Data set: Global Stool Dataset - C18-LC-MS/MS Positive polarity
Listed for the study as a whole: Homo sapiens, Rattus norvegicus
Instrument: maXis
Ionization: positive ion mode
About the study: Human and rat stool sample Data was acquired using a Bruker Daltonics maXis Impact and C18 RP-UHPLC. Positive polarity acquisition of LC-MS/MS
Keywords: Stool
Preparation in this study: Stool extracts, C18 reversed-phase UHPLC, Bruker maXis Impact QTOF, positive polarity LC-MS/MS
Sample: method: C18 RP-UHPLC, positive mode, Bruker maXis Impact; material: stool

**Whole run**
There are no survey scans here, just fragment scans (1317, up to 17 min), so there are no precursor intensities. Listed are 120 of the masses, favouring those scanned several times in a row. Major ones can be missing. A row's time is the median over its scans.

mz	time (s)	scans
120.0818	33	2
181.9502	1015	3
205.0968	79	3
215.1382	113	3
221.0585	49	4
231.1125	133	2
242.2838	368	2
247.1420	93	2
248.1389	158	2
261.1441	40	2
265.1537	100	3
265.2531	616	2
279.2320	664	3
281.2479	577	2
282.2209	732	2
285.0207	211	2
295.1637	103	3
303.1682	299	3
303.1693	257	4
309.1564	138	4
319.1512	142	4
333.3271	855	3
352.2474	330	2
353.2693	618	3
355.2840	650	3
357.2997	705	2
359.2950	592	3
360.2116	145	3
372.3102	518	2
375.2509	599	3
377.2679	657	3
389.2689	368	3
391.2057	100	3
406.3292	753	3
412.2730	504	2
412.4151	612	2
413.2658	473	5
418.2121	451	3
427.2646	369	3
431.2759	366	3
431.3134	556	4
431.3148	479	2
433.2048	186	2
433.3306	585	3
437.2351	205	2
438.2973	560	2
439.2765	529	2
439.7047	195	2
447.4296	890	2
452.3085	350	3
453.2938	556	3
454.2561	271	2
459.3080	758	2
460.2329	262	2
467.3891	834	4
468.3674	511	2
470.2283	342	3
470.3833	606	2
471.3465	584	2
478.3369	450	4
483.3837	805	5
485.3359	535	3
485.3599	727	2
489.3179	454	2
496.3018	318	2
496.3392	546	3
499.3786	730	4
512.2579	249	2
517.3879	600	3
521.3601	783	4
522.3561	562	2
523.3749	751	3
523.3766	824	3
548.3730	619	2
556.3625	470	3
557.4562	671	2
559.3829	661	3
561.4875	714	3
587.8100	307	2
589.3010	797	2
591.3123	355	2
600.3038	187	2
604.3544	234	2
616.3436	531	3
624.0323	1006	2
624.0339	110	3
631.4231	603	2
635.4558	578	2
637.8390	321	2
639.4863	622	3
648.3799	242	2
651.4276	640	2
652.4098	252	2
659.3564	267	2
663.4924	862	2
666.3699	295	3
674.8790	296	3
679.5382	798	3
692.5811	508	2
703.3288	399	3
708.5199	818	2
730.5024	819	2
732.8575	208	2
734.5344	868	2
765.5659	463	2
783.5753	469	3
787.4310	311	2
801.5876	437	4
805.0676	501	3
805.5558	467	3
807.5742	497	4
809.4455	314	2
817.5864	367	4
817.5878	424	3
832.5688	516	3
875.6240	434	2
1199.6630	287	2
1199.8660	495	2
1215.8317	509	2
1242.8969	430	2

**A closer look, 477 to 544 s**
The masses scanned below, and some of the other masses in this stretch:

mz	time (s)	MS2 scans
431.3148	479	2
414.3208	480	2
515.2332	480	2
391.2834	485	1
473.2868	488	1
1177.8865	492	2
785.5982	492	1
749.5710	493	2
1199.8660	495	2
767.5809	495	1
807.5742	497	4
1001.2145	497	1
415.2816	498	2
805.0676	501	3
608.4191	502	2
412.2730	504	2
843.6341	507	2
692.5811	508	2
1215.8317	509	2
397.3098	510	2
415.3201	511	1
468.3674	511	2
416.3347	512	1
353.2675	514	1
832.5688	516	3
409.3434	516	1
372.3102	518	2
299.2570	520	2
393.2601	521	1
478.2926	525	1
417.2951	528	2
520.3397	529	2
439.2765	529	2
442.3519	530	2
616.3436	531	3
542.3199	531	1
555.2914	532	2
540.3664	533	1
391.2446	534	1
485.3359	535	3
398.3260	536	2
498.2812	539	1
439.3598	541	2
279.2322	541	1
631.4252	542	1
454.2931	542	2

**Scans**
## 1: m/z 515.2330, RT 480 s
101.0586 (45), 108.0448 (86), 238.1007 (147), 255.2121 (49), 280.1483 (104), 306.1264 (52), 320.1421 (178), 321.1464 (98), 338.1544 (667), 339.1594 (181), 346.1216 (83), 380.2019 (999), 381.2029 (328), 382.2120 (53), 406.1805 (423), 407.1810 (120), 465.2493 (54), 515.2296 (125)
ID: Likely formula C31H31FN2O4 ([M+H]+, ion C31H32FN2O4+). (p = 0.83).
Possible structures for C31H31FN2O4 [M+H]+ (probability): CC(C)c1c(C(=O)Nc2ccc(O)cc2)c(-c2ccccc2)c(-c2ccc(F)cc2)n1CCCCC(=O)O (in silico): 16%; something else: 84%

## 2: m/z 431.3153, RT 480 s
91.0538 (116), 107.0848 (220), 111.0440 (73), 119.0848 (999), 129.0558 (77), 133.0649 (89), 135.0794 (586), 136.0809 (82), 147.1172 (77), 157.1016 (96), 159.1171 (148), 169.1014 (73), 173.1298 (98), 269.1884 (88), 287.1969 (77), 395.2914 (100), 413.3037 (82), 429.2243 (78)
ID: Peaks explained: 395.2914 C27H39O2+, 159.1171 C12H15+, 135.0794 C9H11O+, 119.0848 C9H11+, 107.0848 C8H11+, 91.0538 C7H7+. Composition C27H43O4+; not identified further. (p = 1.00)

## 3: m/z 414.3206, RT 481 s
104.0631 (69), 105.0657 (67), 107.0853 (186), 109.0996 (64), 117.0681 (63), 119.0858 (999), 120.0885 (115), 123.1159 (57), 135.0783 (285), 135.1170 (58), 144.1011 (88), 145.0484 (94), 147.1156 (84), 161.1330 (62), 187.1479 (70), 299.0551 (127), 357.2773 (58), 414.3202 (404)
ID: Ion formula probably C23H44NO5+. (p = 0.80)

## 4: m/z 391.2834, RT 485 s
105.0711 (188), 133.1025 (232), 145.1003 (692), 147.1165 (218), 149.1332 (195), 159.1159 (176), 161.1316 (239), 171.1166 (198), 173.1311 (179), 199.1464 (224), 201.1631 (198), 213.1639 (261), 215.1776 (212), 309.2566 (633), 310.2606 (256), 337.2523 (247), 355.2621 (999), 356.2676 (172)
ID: Composition C24H39O4+; not identified further. (p = 1.00).
Possible structures for C24H38O4 [M+H]+ (probability): Apocholic acid, CC(CCC(=O)O)C1CCC2=C3CCC4CC(O)CCC4(C)C3CC(O)C21C: 7%; 3a,7k-chenodeoxy-cholic-acid, CC(CCC(=O)O)C1CCC2C3C(=O)CC4CC(O)CCC4(C)C3CCC12C: 7%; 12alpha-hydroxy-3-oxo-5beta-cholan-24-oate, CC(CCC(=O)O)C1CCC2C3CCC4CC(=O)CCC4(C)C3CC(O)C12C: 6%; 12-Ketolithocholic acid, CC(CCC(=O)O)C1CCC2C3CCC4CC(O)CCC4(C)C3CC(=O)C12C: 5%; 3alpha,12beta-Dihydroxy-5beta-chol-6-en-24-oic Acid, CC(CCC(=O)O)C1CCC2C3C=CC4CC(O)CCC4(C)C3CC(O)C12C: 4%; something else: 71%

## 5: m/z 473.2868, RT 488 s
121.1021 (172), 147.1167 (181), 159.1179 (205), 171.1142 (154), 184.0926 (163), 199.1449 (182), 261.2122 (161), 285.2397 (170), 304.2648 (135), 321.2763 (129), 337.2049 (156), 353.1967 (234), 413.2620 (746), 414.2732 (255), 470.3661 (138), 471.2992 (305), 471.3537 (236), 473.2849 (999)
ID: Ion formula probably C26H42NaO6+.

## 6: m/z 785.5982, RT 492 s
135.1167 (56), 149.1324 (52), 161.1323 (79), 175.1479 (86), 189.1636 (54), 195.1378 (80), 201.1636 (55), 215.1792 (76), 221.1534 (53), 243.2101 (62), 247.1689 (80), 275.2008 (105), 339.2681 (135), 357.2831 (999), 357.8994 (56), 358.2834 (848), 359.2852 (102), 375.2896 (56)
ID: By mass alone: 161.1323 C12H17+, 149.1324 C11H17+, 135.1167 C10H15+. No formula scored well. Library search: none.

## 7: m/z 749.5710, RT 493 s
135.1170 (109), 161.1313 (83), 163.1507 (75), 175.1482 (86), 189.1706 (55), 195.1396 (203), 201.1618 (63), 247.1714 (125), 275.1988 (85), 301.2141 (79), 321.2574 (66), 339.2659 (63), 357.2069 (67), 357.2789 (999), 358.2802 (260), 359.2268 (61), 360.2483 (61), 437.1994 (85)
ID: Peaks explained: 357.2789 C24H37O2+, 301.2141 C20H29O2+, 275.1988 C18H27O2+, 175.1482 C13H19+, 161.1313 C12H17+, 135.1170 C10H15+. Ion formula probably C48H77O6+. (p = 0.80)

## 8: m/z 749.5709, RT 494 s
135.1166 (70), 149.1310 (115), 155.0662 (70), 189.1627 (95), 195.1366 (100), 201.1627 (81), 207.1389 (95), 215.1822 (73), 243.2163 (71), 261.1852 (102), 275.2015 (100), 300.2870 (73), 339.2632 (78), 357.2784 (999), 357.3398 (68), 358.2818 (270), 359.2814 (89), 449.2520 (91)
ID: Ion formula probably C48H77O6+. This scan alone may not settle the call. (p = 0.78)

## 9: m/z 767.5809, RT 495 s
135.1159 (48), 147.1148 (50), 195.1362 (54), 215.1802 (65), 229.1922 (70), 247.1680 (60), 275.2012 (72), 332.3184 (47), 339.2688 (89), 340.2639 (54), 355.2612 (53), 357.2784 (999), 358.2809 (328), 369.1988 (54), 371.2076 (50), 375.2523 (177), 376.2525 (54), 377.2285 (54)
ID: Composition C48H79O7+; not identified further. (p = 0.93) Likely class: Steroids and steroid derivatives. This scan alone may not settle the call.

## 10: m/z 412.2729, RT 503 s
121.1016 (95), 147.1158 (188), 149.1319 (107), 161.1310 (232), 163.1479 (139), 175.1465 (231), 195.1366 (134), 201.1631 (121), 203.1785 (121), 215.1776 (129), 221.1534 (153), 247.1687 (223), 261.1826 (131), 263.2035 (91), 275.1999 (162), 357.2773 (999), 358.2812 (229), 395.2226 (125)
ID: By mass alone: 163.1479 C12H19+, 149.1319 C11H17+, 147.1158 C11H15+, 121.1016 C9H13+. No formula scored well. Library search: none.

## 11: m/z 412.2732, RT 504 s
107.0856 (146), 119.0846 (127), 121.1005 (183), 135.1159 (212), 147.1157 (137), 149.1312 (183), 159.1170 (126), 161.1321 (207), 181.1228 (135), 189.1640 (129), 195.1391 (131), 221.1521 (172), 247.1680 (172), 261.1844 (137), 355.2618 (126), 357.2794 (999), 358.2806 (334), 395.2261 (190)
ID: By mass alone: 161.1321 C12H17+, 149.1312 C11H17+, 135.1159 C10H15+, 121.1005 C9H13+, 107.0856 C8H11+. No formula scored well. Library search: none.

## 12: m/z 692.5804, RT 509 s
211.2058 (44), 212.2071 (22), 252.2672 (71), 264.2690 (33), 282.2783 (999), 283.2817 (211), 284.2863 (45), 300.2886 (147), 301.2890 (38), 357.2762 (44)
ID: Tentative formulas, best first: C42H78NO6+ 0.71. If right, neutral C42H74O6, [M+NH4]+. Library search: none.

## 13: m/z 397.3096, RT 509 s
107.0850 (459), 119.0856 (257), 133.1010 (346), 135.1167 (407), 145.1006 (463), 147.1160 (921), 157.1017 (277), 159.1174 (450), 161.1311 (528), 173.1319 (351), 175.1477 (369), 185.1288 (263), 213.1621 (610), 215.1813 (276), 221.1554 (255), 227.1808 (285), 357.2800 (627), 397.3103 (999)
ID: Likely formula C27H44O4 ([M+H-2H2O]+, ion C27H41O2+). (p = 0.75).
Possible structures for C27H44O4 [M+H-2H2O]+ (probability): C=CCOC(=O)CCC(C)C1CCC2C3CCC4CC(O)CCC4(C)C3CC(O)C12C: 30%; C=CCC1C(O)C2C3CCC(C(C)CCC(=O)O)C3(C)CCC2C2(C)CCC(O)CC12: 7%; Isolithocholic acid, acetate-methyl ester, COC(=O)CCC(C)C1CCC2C3CCC4CC(OC(C)=O)CCC4(C)C3CCC12C: 3%; something else: 60%

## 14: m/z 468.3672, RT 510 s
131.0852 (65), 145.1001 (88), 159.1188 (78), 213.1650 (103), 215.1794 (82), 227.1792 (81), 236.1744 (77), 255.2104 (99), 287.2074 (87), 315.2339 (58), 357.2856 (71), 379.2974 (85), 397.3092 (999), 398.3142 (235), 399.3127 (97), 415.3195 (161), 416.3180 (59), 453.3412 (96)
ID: Likely trihydroxycholestanoic acid, CC(CCCC(C)C1CCC2C3C(O)CC4CC(O)CCC4(C)C3CC(O)C12C)C(=O)O (C27H46O5, [M+NH4]+). (p = 0.72).
Possible structures for C27H46O5 [M+NH4]+ (probability): trihydroxycholestanoic acid, CC(CCCC(C)C1CCC2C3C(O)CC4CC(O)CCC4(C)C3CC(O)C12C)C(=O)O: 72%; CC(CCCC(C)C1CC(O)C2C3C(O)CC4CC(O)CCC4(C)C3CCC12C)C(=O)O: 3%; something else: 25%

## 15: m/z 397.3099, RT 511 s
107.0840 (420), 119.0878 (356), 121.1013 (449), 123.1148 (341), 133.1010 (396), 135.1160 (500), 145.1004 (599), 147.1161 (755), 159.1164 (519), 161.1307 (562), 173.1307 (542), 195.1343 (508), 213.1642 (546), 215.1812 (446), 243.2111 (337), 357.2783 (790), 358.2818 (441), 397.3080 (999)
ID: Likely formula C27H44O4 ([M+H-2H2O]+, ion C27H41O2+). (p = 0.76).
Possible structures for C27H44O4 [M+H-2H2O]+ (probability): C=CCOC(=O)CCC(C)C1CCC2C3CCC4CC(O)CCC4(C)C3CC(O)C12C: 30%; C=CCC1C(O)C2C3CCC(C(C)CCC(=O)O)C3(C)CCC2C2(C)CCC(O)CC12: 7%; Isolithocholic acid, acetate-methyl ester, COC(=O)CCC(C)C1CCC2C3CCC4CC(OC(C)=O)CCC4(C)C3CCC12C: 3%; something else: 60%

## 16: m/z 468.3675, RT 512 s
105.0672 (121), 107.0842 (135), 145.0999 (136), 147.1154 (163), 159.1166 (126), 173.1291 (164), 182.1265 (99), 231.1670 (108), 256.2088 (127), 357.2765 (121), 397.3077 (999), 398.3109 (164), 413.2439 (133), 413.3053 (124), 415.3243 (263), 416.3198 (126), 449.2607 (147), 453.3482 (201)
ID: Fragment formulas: 397.3077 C27H41O2+, 145.0999 C11H13+. Composition C27H50NO5+; not identified further.

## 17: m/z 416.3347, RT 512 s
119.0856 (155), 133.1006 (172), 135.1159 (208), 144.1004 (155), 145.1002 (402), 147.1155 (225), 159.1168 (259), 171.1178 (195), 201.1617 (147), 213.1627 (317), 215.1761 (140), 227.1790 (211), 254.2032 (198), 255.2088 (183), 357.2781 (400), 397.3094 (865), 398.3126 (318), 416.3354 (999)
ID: By mass alone: 159.1168 C12H15+, 145.1002 C11H13+, 135.1159 C10H15+, 133.1006 C10H13+, 119.0856 C9H11+. No formula scored well. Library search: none.

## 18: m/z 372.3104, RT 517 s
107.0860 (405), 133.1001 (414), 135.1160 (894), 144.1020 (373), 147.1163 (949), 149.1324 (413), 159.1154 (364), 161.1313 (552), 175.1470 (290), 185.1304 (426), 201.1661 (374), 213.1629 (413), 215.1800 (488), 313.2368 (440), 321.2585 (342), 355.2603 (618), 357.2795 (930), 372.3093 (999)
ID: Mass differences fit C3H9N to 313.2368. Composition C21H42NO4+; not identified further. This scan alone may not settle the call. (p = 0.94)

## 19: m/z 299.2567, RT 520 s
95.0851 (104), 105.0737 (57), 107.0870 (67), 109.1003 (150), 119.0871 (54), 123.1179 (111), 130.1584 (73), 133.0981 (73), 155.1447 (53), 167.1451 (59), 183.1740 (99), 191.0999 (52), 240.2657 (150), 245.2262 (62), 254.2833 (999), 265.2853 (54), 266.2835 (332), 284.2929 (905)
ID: Ion formula probably C18H35O3+. This scan alone may not settle the call. Much of the strong signal is not assigned to this ion.

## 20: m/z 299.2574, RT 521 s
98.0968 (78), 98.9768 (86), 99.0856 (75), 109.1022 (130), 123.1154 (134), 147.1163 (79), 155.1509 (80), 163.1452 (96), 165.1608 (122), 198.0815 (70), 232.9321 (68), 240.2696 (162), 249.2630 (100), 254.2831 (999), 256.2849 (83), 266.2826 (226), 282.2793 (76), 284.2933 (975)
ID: Ion formula probably C18H35O3+. This scan alone may not settle the call. Much of the strong signal is not assigned to this ion.

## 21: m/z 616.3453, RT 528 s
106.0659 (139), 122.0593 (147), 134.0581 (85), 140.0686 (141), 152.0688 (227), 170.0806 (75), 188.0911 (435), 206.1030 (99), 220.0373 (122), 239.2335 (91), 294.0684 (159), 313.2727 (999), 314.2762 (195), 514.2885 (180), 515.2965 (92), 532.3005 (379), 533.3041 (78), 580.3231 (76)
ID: Likely formula C27H54NO12P ([M+H]+, ion C27H55NO12P+). (p = 0.88).
Possible structures for C27H54NO12P [M+H]+ (probability): CCCCCCCCCCCCCCCC(=O)OCC(O)COP(=O)(O)OCCNCC1(O)OCC(O)C(O)C1O: 41%; CCCCCCCCCCCCCCCC(=O)OC(CO)COP(=O)(O)OCCNCC1(O)OCC(O)C(O)C1O: 13%; something else: 46%

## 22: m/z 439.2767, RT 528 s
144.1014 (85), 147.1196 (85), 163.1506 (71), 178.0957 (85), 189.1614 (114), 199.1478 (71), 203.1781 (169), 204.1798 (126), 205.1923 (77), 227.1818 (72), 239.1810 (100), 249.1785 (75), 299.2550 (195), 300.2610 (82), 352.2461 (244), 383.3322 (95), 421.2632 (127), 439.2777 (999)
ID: Ion formula probably C21H40N2NaO6+. Another ion of the same compound would help confirm this.

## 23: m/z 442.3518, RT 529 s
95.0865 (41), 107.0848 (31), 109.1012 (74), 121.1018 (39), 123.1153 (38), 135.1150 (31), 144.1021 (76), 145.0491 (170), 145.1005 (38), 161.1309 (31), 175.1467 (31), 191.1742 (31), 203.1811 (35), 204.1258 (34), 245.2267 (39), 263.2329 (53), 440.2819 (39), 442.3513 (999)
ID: Ion formula probably C25H48NO5+.

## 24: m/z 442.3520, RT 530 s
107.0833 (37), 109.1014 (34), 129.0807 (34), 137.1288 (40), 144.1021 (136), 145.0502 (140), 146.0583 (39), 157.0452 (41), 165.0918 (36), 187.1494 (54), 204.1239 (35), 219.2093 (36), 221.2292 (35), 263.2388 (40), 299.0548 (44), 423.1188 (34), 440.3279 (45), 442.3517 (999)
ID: By mass alone: 144.1021 C7H14NO2+, 109.1014 C8H13+. No formula scored well. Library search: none.

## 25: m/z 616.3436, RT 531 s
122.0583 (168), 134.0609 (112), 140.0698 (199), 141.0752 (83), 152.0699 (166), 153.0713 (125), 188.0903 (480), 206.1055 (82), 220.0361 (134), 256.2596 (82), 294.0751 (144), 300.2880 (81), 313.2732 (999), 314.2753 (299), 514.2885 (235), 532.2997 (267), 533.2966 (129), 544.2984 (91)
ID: Peaks explained: 313.2732 C19H37O3+, 300.2880 C18H38NO2+, 220.0361 C7H11NO5P+, 188.0903 C8H14NO4+, 152.0699 C8H10NO2+, 140.0698 C7H10NO2+. Likely formula C27H54NO12P ([M+H]+, ion C27H55NO12P+). (p = 0.86). Likely class: Glycerophospholipids.
Possible structures for C27H54NO12P [M+H]+ (probability): CCCCCCCCCCCCCCCC(=O)OCC(O)COP(=O)(O)OCCNCC1(O)OCC(O)C(O)C1O: 41%; CCCCCCCCCCCCCCCC(=O)OC(CO)COP(=O)(O)OCCNCC1(O)OCC(O)C(O)C1O: 13%; something else: 46%

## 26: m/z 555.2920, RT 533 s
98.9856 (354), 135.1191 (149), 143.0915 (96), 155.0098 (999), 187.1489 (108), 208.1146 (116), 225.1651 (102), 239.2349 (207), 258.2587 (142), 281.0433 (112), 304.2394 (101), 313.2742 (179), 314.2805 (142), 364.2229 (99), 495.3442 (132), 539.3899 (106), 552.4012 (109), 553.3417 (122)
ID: Ion formula probably C25H48O11P+. This scan alone may not settle the call.

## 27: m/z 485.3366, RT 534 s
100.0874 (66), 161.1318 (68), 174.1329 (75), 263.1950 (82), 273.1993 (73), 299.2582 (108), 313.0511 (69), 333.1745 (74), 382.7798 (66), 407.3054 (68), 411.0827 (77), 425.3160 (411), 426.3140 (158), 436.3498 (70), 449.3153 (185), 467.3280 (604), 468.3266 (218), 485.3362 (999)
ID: Mass differences fit 2 H2O to 449.3153, C2H4O2 to 425.3160. Ion formula probably C29H45N2O4+. (p = 0.87)

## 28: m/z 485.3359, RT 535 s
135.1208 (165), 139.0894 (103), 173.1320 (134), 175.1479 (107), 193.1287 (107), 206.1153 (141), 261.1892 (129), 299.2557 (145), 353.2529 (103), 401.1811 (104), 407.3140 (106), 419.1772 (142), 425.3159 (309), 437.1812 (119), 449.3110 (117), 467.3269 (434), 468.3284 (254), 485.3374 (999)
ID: Mass differences fit C2H4O2 to 425.3159. Assigned product ions: 467.3269 C29H43N2O3+, 425.3159 C27H41N2O2+. Ion formula probably C29H45N2O4+.

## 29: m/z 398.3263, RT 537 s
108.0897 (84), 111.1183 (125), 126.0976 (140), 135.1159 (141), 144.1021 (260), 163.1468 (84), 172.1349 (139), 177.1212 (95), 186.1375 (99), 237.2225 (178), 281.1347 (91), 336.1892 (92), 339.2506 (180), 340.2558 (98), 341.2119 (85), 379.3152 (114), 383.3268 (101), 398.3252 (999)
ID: Ion formula probably C23H44NO4+.

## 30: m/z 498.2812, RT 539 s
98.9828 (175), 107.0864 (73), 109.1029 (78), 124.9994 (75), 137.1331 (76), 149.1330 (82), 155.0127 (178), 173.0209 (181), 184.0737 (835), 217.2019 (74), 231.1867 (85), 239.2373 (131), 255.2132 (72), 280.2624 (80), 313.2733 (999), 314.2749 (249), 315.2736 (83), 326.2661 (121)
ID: Fragments: 313.2733 C19H37O3+, 239.2373 C16H31O+, 184.0737 C5H15NO4P+, 173.0209 C3H10O6P+. Tentatively the lipid LPS 16:0 (C22H44NO9P, [M+H]+). (p = 0.66)

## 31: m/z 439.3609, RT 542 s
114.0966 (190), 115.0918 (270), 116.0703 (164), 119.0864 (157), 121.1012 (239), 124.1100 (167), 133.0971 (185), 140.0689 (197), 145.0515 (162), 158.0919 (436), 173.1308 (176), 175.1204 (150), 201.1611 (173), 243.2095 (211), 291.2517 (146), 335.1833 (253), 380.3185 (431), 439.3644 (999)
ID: Ion formula probably C24H47N4O3+. This scan alone may not settle the call.

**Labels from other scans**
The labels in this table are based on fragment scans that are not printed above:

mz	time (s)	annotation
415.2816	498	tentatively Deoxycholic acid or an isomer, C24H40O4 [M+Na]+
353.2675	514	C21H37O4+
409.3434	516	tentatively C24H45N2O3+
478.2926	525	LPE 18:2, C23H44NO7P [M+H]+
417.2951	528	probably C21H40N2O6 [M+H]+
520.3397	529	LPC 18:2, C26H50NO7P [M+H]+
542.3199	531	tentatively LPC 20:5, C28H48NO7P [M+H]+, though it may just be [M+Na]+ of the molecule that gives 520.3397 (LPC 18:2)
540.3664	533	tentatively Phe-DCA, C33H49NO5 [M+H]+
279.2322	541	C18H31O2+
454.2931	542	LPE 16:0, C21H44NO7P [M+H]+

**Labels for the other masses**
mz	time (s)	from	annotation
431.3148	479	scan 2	C27H43O4+
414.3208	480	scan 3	tentatively C23H44NO5+
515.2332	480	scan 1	probably C31H31FN2O4 [M+H]+
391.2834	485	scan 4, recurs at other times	C24H39O4+ (perhaps background, or a peak's tail)
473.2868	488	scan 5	tentatively C26H42NaO6+
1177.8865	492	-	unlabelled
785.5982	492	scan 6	unlabelled
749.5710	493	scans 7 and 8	tentatively C48H77O6+
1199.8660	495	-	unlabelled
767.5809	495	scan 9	probably C48H79O7+
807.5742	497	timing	probably [2M+Na]+ of the molecule that gives 415.2816 (tentatively Deoxycholic acid or an isomer)
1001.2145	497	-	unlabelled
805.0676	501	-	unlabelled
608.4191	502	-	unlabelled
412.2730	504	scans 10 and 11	unlabelled
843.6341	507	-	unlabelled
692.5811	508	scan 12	unlabelled
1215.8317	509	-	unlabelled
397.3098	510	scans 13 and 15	probably C27H44O4 [M+H-2H2O]+
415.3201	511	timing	probably [M+H-2H2O]+ of the molecule that gives 468.3674 (likely trihydroxycholestanoic acid)
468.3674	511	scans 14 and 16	likely trihydroxycholestanoic acid, C27H46O5 [M+NH4]+
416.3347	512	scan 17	unlabelled
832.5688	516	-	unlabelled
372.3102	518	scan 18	probably C21H42NO4+
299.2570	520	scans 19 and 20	tentatively C18H35O3+ (the spectrum may be mixed)
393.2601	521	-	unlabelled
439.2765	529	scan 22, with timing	probably [M+Na]+ of the molecule that gives 417.2951 (C21H40N2O6)
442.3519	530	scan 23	tentatively C25H48NO5+
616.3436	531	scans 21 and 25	probably C27H54NO12P [M+H]+
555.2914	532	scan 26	tentatively C25H48O11P+
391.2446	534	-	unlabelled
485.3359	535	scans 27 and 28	tentatively C29H45N2O4+
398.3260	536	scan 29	tentatively C23H44NO4+
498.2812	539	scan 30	tentatively LPS 16:0, C22H44NO9P [M+H]+
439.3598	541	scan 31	tentatively C24H47N4O3+
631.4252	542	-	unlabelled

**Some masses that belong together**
- At 498 s, 2 masses probably come from one molecule, tentatively Deoxycholic acid or an isomer (C24H40O4): 415.2816 [M+Na]+ and 807.5742 [2M+Na]+.
- At 511 s, 2 masses probably come from one molecule, likely trihydroxycholestanoic acid (C27H46O5): 468.3674 [M+NH4]+ and 415.3201 [M+H-2H2O]+.
- At 528 s, 2 masses probably come from one molecule, C21H40N2O6: 417.2951 [M+H]+ and 439.2765 [M+Na]+.